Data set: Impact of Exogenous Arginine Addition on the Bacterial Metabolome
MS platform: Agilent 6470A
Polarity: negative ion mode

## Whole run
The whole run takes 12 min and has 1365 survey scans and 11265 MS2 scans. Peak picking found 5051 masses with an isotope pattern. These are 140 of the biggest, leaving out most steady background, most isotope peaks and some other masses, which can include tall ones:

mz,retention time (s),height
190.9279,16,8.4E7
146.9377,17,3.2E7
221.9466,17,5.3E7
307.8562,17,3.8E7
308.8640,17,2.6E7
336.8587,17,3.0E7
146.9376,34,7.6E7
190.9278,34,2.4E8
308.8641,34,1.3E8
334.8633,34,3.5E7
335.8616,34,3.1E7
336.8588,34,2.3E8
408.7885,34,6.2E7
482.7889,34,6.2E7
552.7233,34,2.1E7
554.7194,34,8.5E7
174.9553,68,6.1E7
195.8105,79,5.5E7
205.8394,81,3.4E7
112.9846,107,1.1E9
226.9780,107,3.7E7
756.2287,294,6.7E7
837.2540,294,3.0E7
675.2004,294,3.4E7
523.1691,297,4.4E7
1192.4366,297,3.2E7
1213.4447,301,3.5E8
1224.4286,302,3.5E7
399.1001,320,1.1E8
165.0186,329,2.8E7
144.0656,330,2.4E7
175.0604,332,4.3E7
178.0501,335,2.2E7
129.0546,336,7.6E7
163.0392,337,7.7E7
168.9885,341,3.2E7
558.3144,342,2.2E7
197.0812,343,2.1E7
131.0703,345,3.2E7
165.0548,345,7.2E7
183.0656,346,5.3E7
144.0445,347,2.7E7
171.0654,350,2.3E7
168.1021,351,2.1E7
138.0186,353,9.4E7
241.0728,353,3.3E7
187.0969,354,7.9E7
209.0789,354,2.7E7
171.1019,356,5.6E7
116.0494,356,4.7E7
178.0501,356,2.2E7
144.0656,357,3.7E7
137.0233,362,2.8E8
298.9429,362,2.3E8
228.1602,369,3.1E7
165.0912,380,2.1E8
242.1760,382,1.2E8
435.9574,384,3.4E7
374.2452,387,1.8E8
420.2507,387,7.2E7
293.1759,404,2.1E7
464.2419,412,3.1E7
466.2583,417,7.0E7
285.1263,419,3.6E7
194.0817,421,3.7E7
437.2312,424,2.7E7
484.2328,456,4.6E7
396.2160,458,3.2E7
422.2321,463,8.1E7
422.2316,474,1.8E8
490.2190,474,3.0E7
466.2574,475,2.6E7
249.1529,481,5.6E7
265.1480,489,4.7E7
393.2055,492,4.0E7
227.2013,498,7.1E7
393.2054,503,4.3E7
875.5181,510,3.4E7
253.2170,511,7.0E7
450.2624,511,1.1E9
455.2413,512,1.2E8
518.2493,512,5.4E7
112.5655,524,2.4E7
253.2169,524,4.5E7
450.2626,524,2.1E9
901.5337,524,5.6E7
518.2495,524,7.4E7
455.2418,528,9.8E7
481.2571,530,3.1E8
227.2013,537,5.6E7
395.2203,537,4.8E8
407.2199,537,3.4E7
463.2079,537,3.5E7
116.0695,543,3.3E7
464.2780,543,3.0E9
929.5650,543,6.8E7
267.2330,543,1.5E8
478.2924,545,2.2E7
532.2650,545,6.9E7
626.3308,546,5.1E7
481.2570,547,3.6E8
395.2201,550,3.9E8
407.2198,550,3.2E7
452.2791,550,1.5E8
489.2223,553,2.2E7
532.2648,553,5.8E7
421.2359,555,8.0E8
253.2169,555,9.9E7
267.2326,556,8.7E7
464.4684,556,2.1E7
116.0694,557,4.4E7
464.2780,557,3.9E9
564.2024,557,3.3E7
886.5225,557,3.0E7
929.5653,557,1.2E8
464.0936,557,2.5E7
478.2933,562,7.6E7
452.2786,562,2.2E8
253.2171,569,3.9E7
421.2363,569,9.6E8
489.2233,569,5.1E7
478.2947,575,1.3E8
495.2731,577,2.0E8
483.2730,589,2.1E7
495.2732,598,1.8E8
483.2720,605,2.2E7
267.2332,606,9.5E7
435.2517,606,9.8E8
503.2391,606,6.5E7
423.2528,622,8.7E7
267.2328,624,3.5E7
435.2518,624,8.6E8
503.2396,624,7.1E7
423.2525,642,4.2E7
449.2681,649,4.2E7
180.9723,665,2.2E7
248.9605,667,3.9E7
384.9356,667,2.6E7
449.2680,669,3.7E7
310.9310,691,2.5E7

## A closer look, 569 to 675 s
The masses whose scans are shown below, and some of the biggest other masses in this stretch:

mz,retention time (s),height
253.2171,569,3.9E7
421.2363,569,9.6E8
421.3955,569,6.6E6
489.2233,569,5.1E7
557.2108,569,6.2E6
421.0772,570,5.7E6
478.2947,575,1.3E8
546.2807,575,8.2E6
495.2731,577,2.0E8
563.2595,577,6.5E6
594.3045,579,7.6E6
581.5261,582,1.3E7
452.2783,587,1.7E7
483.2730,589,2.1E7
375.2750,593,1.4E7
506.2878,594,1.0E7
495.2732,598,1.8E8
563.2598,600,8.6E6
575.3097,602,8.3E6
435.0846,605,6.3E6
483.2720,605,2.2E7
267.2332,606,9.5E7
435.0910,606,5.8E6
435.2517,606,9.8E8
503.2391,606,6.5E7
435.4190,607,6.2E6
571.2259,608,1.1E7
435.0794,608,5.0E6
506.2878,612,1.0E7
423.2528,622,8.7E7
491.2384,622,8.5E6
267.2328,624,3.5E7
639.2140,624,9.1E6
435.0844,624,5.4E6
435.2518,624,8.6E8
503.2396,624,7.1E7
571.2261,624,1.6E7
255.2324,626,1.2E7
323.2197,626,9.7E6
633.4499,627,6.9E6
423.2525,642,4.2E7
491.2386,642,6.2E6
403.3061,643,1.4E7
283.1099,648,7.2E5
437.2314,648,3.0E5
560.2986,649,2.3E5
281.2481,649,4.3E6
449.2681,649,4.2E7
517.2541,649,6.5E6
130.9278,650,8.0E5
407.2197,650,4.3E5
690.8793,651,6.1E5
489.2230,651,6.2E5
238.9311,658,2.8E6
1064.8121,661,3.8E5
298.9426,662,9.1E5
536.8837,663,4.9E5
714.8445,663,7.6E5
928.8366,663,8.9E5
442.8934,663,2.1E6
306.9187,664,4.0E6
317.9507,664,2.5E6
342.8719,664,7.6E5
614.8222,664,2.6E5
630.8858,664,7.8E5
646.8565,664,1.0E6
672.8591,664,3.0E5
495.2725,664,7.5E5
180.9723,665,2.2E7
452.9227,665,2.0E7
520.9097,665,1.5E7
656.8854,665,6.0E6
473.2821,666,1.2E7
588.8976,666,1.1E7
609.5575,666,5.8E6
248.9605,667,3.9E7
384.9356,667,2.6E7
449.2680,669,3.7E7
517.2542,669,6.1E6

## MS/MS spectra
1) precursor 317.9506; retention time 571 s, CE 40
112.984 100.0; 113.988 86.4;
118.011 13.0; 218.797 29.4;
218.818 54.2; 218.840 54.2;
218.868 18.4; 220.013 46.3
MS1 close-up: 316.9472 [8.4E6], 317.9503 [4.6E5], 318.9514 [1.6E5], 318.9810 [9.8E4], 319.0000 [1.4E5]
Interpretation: Likely inorganic or metal-containing ion.

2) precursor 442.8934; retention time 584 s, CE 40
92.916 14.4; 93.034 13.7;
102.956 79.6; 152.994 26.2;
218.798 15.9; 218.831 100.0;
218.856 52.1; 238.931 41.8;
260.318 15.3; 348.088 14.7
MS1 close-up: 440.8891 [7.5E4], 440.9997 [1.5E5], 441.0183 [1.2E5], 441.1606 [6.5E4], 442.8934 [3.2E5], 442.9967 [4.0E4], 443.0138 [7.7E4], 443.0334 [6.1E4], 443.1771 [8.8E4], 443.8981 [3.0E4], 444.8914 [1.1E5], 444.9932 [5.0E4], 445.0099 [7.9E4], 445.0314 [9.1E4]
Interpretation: Likely inorganic or metal-containing ion.

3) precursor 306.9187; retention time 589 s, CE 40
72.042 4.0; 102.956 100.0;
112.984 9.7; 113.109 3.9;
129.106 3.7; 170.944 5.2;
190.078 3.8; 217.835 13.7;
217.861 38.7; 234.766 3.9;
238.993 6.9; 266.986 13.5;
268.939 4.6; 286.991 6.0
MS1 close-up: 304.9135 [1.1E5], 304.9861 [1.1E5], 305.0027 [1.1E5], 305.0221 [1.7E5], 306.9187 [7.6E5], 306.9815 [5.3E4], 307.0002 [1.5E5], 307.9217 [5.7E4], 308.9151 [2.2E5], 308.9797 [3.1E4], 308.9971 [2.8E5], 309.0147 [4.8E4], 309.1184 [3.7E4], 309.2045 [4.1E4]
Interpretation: Reads as salt cluster ion (C4O4ClF6Na2-).

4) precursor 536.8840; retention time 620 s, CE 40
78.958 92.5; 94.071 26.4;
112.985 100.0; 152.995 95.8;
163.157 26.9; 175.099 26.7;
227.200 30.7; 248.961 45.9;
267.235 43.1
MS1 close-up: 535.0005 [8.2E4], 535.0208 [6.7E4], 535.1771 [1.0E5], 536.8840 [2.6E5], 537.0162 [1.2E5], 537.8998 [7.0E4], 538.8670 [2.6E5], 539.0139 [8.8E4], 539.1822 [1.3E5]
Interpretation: Likely inorganic or metal-containing ion.

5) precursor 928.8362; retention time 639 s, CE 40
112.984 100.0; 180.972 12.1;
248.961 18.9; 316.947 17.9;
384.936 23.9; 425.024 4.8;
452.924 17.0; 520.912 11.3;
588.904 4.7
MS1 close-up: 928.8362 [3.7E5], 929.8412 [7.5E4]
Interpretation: Reads as salt cluster ion (C14H10O24F6Na11-).

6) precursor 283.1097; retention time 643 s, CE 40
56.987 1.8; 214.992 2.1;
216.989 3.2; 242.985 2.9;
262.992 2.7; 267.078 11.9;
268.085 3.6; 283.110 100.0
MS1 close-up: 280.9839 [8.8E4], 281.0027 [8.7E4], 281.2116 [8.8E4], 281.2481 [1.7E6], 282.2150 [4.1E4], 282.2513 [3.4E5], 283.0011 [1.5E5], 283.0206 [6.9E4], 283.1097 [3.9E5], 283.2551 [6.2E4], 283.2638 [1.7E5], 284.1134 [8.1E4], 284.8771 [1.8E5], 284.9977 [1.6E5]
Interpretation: Tentative formulas, best first: C16H15N2O3- 0.50; C14H20O4P- 0.24. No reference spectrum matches. The spectrum may be mixed.

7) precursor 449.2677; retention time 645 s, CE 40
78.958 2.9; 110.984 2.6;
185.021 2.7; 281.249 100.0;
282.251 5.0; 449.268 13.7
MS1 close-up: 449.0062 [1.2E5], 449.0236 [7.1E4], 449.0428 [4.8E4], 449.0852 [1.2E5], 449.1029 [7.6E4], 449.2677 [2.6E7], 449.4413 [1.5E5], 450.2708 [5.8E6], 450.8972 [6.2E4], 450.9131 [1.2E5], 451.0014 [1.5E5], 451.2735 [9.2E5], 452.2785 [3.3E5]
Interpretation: C22H42O7P-; most likely C22H43O7P as [M-H]-. No structure assigned. Likely class: Glycerophospholipids.
Assigned peaks:
  449.268: C22H42O7P- precursor
  281.249: C18H33O2-
Structure candidates for C22H43O7P [M-H]-, most likely first:
  CCCCCCCCC=CCCCCCCCC(=O)OCC(O)COP(=O)(O)OC (47%)
  CCCCCCCCC=CCCCCCCCC(=O)OC(CO)COP(=O)(O)OC (17%)
  (2-methoxy-3-phosphonooxypropyl) (Z)-octadec-9-enoate, CCCCCCCCC=CCCCCCCCC(=O)OCC(COP(=O)(O)O)OC (4%)
  not listed (32%)

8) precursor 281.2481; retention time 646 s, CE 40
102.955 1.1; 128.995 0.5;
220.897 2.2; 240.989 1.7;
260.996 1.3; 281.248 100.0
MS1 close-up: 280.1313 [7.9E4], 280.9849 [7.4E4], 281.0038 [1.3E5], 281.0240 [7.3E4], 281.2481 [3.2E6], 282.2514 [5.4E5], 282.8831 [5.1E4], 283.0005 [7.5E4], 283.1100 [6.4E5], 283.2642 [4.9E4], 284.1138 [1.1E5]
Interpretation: Comes out with scan 7, which has this ion among its fragments, so it may be a piece formed before the scan. Going by this scan only: Ion formula probably C18H33O2-. Possibly formed in the source.

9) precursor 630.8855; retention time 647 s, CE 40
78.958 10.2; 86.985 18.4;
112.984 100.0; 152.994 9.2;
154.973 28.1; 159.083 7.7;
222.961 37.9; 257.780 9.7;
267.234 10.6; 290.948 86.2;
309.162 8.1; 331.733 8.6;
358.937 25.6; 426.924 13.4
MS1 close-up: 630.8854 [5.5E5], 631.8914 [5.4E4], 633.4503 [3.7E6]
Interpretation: Likely inorganic or metal-containing ion.

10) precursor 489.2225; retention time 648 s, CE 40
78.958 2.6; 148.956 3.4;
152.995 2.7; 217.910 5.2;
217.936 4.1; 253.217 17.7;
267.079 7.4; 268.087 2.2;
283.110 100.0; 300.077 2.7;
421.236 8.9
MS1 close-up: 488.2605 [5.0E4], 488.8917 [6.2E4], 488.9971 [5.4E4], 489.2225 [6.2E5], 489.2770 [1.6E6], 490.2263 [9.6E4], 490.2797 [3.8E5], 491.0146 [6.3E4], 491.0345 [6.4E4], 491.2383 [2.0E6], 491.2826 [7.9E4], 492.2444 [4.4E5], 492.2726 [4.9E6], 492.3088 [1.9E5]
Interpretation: Ion formula probably C21H39NaO9P-. This ion alone may not settle the call. The spectrum may be mixed.

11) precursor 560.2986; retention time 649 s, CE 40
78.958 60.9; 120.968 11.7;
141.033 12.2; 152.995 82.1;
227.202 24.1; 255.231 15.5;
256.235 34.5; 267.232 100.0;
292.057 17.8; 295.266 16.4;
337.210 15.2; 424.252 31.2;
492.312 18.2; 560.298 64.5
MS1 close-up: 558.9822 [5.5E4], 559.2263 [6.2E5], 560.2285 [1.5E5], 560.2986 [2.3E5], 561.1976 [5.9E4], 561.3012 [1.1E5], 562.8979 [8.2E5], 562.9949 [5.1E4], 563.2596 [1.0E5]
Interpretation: C27H47NO9P-; most likely C27H48NO9P as [M-H]-. No structure assigned.
Assigned peaks:
  560.298: C27H47NO9P- precursor
  292.057: C10H15NO7P-
  267.232: C17H31O2-
  255.231: C16H31O2-
  227.202: C14H27O2-
  152.995: C3H6O5P-
  120.968: C2H2O4P-
  78.958: O3P-

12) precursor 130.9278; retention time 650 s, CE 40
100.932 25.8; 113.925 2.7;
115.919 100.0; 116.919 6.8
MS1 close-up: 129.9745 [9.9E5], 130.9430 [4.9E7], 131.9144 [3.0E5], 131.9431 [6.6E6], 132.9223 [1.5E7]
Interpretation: Likely inorganic or metal-containing ion. The spectrum may be mixed.

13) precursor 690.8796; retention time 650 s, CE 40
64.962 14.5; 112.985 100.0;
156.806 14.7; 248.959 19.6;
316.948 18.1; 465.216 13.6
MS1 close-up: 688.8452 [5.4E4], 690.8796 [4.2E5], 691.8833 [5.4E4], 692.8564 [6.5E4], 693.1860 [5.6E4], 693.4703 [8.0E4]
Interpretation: Likely inorganic or metal-containing ion.

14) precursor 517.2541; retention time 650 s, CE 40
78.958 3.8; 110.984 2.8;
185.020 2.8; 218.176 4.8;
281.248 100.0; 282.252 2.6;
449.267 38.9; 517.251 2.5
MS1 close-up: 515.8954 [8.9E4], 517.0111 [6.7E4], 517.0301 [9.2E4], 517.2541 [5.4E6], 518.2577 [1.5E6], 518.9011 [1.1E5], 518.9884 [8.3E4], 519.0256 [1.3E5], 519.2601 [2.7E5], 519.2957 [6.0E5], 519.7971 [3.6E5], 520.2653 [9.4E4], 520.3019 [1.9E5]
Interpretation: Elutes with scan 7, and together they fit one molecule, C22H43O7P, as [M-H]- there and [M-H+HCOONa]- here. The ion is then C23H43NaO9P-.
Assigned peaks:
  517.251: C23H43NaO9P- precursor
  449.267: C22H42O7P-
  281.248: C18H33O2-

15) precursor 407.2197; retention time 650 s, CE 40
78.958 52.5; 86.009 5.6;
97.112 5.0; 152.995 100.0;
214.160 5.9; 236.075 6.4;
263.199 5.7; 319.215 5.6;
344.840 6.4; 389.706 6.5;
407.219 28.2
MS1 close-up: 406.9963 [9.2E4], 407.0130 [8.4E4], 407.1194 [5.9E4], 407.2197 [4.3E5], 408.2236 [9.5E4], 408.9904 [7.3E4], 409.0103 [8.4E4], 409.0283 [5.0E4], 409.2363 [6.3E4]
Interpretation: Probably LPA 16:1, C19H37O7P, as [M-H]-.
Assigned peaks:
  407.219: C19H36O7P- precursor
  263.199: C17H27O2-
  152.995: C3H6O5P-
  78.958: O3P-

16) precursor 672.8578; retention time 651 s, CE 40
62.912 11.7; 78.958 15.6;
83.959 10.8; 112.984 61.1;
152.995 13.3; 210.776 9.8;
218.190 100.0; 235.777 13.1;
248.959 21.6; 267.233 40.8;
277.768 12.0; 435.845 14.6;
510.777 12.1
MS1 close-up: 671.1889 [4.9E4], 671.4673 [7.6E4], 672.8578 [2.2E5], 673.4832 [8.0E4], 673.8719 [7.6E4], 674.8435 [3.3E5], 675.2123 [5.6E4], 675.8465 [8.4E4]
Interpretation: Likely inorganic or metal-containing ion.

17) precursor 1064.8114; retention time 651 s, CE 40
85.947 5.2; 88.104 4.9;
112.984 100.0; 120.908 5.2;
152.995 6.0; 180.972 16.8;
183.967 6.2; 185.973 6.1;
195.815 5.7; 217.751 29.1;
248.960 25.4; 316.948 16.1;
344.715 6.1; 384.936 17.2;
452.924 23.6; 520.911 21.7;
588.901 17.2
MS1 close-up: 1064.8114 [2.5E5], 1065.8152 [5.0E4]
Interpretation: Reads as salt cluster ion (C16H12O28F6Na13-).

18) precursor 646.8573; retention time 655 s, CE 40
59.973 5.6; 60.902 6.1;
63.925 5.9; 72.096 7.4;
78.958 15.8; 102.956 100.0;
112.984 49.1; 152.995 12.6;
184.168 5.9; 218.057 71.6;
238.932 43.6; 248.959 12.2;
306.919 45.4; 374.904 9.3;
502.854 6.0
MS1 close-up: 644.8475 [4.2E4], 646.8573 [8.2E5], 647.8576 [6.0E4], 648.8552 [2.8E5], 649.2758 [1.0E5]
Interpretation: Likely inorganic or metal-containing ion.

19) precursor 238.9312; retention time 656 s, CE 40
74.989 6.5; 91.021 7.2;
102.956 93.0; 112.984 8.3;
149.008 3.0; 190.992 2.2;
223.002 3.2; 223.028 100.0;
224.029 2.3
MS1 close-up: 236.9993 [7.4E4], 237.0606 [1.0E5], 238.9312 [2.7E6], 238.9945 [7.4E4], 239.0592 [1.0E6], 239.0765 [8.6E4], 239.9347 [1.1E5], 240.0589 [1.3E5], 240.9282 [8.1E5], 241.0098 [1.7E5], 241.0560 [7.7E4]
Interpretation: Reads as salt cluster ion (C3H3O6ClNa3-).

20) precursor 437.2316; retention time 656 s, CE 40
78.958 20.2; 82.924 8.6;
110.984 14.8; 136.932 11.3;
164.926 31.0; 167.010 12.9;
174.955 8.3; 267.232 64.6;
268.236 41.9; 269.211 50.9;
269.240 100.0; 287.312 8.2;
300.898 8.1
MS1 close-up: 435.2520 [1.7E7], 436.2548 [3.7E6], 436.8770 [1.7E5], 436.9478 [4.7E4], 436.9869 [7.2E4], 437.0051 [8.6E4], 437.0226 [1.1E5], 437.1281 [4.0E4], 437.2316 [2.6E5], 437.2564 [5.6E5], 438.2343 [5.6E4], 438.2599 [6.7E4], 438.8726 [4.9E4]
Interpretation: Ion formula probably C20H38O8P-. This ion alone may not settle the call. The spectrum may be mixed.
Assigned peaks:
  269.211: C16H29O3-
  267.232: C17H31O2-
  167.010: C4H8O5P-
  110.984: CH4O4P-
  78.958: O3P-

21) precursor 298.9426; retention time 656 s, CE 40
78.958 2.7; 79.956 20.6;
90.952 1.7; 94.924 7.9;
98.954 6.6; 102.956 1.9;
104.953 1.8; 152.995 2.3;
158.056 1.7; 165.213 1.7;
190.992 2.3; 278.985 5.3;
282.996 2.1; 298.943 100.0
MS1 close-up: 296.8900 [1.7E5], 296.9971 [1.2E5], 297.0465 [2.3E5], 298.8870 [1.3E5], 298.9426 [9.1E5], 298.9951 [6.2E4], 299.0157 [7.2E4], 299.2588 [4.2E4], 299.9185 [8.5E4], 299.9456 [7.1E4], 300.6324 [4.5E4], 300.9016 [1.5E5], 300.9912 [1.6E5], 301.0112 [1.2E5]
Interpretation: Likely inorganic or metal-containing ion.

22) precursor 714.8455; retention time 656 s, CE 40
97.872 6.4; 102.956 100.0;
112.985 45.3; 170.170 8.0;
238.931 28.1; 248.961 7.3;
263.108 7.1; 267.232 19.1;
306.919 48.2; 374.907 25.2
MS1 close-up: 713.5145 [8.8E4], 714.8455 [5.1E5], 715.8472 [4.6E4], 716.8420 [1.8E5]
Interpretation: Reads as salt cluster ion (C10H10O20ClNa10-). A better scan would help confirm this.

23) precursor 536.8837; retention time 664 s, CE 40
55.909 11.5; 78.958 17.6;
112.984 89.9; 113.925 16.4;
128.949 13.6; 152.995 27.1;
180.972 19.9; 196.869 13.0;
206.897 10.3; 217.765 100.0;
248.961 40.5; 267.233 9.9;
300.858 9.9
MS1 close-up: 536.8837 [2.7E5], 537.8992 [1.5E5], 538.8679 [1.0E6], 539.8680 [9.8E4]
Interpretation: Likely inorganic or metal-containing ion.

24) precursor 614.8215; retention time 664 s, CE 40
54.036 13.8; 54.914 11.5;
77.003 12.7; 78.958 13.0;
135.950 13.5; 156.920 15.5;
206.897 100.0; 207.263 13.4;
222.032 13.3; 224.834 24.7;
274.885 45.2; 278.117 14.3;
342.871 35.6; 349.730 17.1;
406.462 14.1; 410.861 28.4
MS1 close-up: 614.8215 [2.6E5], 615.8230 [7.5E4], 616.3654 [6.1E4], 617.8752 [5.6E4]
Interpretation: Likely inorganic or metal-containing ion.

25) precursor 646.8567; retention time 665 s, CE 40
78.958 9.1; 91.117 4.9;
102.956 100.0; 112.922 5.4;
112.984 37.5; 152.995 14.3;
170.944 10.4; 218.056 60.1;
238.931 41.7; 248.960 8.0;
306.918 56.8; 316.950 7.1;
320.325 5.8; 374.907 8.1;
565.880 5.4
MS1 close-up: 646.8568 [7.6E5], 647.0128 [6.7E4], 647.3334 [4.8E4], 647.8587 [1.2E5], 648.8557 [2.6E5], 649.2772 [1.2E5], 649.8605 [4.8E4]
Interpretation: Likely inorganic or metal-containing ion.

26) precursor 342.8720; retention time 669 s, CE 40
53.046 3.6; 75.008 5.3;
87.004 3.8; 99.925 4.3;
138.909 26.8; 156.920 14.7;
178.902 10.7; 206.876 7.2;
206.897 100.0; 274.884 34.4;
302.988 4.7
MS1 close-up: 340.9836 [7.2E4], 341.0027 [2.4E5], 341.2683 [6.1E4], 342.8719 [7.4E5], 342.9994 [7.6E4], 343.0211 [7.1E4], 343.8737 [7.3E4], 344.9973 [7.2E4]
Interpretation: Likely inorganic or metal-containing ion.

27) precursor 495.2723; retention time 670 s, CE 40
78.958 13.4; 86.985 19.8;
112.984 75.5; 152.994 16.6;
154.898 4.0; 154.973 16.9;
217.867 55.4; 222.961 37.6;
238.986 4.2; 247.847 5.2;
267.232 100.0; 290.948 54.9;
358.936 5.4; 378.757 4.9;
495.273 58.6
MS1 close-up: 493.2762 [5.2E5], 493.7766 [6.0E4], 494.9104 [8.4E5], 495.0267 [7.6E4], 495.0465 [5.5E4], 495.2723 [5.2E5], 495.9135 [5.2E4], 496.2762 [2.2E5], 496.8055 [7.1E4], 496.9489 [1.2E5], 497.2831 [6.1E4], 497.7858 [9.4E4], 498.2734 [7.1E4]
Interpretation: Composition C23H44O9P-; not identified further. Much of the strong signal is not assigned to this ion. The spectrum may be mixed.

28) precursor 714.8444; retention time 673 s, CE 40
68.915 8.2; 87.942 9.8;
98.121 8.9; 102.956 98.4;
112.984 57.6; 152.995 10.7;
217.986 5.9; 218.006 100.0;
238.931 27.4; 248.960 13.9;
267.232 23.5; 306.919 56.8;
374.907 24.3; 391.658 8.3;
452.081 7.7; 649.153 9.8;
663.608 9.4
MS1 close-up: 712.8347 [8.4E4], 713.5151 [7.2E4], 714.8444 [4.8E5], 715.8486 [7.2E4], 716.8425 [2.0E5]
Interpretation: Reads as salt cluster ion (C10H10O20ClNa10-). A better scan would help confirm this.

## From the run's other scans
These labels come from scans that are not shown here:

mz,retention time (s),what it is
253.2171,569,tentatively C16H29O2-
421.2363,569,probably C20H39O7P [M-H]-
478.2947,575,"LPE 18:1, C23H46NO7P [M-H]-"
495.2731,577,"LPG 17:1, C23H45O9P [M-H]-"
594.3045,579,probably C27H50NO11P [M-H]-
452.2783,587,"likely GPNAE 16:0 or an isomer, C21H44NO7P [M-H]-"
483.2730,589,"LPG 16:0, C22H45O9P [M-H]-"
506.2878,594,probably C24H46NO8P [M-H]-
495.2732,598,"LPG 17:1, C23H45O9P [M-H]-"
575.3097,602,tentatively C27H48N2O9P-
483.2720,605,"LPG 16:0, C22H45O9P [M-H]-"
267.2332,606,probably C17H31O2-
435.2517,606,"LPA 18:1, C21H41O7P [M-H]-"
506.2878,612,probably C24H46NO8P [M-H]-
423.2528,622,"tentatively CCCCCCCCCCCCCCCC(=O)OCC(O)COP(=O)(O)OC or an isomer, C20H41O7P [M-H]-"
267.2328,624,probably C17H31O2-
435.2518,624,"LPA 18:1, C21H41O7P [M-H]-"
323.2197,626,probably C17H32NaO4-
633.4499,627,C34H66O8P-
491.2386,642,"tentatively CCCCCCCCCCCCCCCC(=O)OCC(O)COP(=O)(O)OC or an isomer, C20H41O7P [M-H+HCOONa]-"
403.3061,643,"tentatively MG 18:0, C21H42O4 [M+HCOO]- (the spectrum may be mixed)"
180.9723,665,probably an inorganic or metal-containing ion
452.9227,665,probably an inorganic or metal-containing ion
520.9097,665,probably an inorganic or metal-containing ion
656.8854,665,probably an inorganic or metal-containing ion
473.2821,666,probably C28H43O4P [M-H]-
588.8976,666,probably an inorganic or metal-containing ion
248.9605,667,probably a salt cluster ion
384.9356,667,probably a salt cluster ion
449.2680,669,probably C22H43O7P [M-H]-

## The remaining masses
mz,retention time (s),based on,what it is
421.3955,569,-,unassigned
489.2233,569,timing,probably [M-H+HCOONa]- of the molecule that gives 421.2363 (C20H39O7P)
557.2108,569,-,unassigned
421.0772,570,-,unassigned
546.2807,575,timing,probably [M-H+HCOONa]- of the molecule that gives 478.2947 (LPE 18:1)
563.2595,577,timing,probably [M-H+HCOONa]- of the molecule that gives 495.2731 (LPG 17:1)
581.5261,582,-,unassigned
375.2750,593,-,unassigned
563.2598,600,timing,probably [M-H+HCOONa]- of the molecule that gives 495.2732 (LPG 17:1)
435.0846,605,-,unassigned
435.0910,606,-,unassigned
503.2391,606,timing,probably [M-H+HCOONa]- of the molecule that gives 435.2517 (LPA 18:1)
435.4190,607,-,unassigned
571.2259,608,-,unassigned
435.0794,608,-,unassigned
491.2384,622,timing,probably [M-H+HCOONa]- of the molecule that gives 423.2528 (tentatively CCCCCCCCCCCCCCCC(=O)OCC(O)COP(=O)(O)OC or an isomer)
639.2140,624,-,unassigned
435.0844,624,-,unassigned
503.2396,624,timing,probably [M-H+HCOONa]- of the molecule that gives 435.2518 (LPA 18:1)
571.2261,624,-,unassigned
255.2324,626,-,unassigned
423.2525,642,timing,probably [M-H]- of the molecule that gives 491.2386 (tentatively CCCCCCCCCCCCCCCC(=O)OCC(O)COP(=O)(O)OC or an isomer)
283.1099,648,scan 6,unassigned
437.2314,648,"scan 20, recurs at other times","tentatively C20H38O8P- (the spectrum may be mixed) (perhaps background, or a peak's tail)"
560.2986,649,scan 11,probably C27H48NO9P [M-H]-
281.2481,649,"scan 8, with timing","C18H33O2-, probably an in-source fragment of the molecule that gives 449.2681 (C22H43O7P)"
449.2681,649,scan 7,probably C22H43O7P [M-H]-
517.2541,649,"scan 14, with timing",probably [M-H+HCOONa]- of the molecule that gives 449.2681 (C22H43O7P)
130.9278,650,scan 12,probably an inorganic or metal-containing ion
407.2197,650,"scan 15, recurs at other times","likely LPA 16:1, C19H37O7P [M-H]- (perhaps background, or a peak's tail)"
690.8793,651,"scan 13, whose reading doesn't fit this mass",unassigned
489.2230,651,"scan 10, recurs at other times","tentatively C21H39NaO9P- (the spectrum may be mixed) (perhaps background, or a peak's tail)"
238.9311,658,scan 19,probably a salt cluster ion
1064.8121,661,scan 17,probably a salt cluster ion
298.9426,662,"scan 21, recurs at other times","probably an inorganic or metal-containing ion (perhaps background, or a peak's tail)"
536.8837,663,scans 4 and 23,probably an inorganic or metal-containing ion
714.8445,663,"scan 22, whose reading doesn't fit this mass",unassigned
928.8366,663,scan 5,probably a salt cluster ion
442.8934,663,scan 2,probably an inorganic or metal-containing ion
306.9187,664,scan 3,probably a salt cluster ion
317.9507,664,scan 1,probably an inorganic or metal-containing ion
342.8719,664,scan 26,probably an inorganic or metal-containing ion
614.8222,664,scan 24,probably an inorganic or metal-containing ion
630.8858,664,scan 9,probably an inorganic or metal-containing ion
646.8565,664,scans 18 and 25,probably an inorganic or metal-containing ion
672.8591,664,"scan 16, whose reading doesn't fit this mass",unassigned
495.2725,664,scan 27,probably C23H44O9P- (the spectrum may be mixed)
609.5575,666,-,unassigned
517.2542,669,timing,probably [M-H+HCOONa]- of the molecule that gives 449.2680 (C22H43O7P)

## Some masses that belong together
- At 569 s, 2 masses probably come from one molecule, C20H39O7P: 421.2363 [M-H]- and 489.2233 [M-H+HCOONa]-.
- At 575 s, 2 masses probably come from one molecule, LPE 18:1 (C23H46NO7P): 478.2947 [M-H]- and 546.2807 [M-H+HCOONa]-.
- At 577 s, 2 masses probably come from one molecule, LPG 17:1 (C23H45O9P): 495.2731 [M-H]- and 563.2595 [M-H+HCOONa]-.
- At 598 s, 2 masses probably come from one molecule, LPG 17:1 (C23H45O9P): 495.2732 [M-H]- and 563.2598 [M-H+HCOONa]-.
- At 606 s, 2 masses probably come from one molecule, LPA 18:1 (C21H41O7P): 435.2517 [M-H]- and 503.2391 [M-H+HCOONa]-.
- At 622 s, 2 masses probably come from one molecule, tentatively CCCCCCCCCCCCCCCC(=O)OCC(O)COP(=O)(O)OC or an isomer (C20H41O7P): 423.2528 [M-H]- and 491.2384 [M-H+HCOONa]-.
- At 624 s, 2 masses probably come from one molecule, LPA 18:1 (C21H41O7P): 435.2518 [M-H]- and 503.2396 [M-H+HCOONa]-.
- At 642 s, 2 masses probably come from one molecule, tentatively CCCCCCCCCCCCCCCC(=O)OCC(O)COP(=O)(O)OC or an isomer (C20H41O7P): 491.2386 [M-H+HCOONa]- and 423.2525 [M-H]-.
- At 649 s, 3 masses probably come from one molecule, C22H43O7P: 449.2681 [M-H]-, 517.2541 [M-H+HCOONa]- and 281.2481 fragment.
- At 669 s, 2 masses probably come from one molecule, C22H43O7P: 449.2680 [M-H]- and 517.2542 [M-H+HCOONa]-.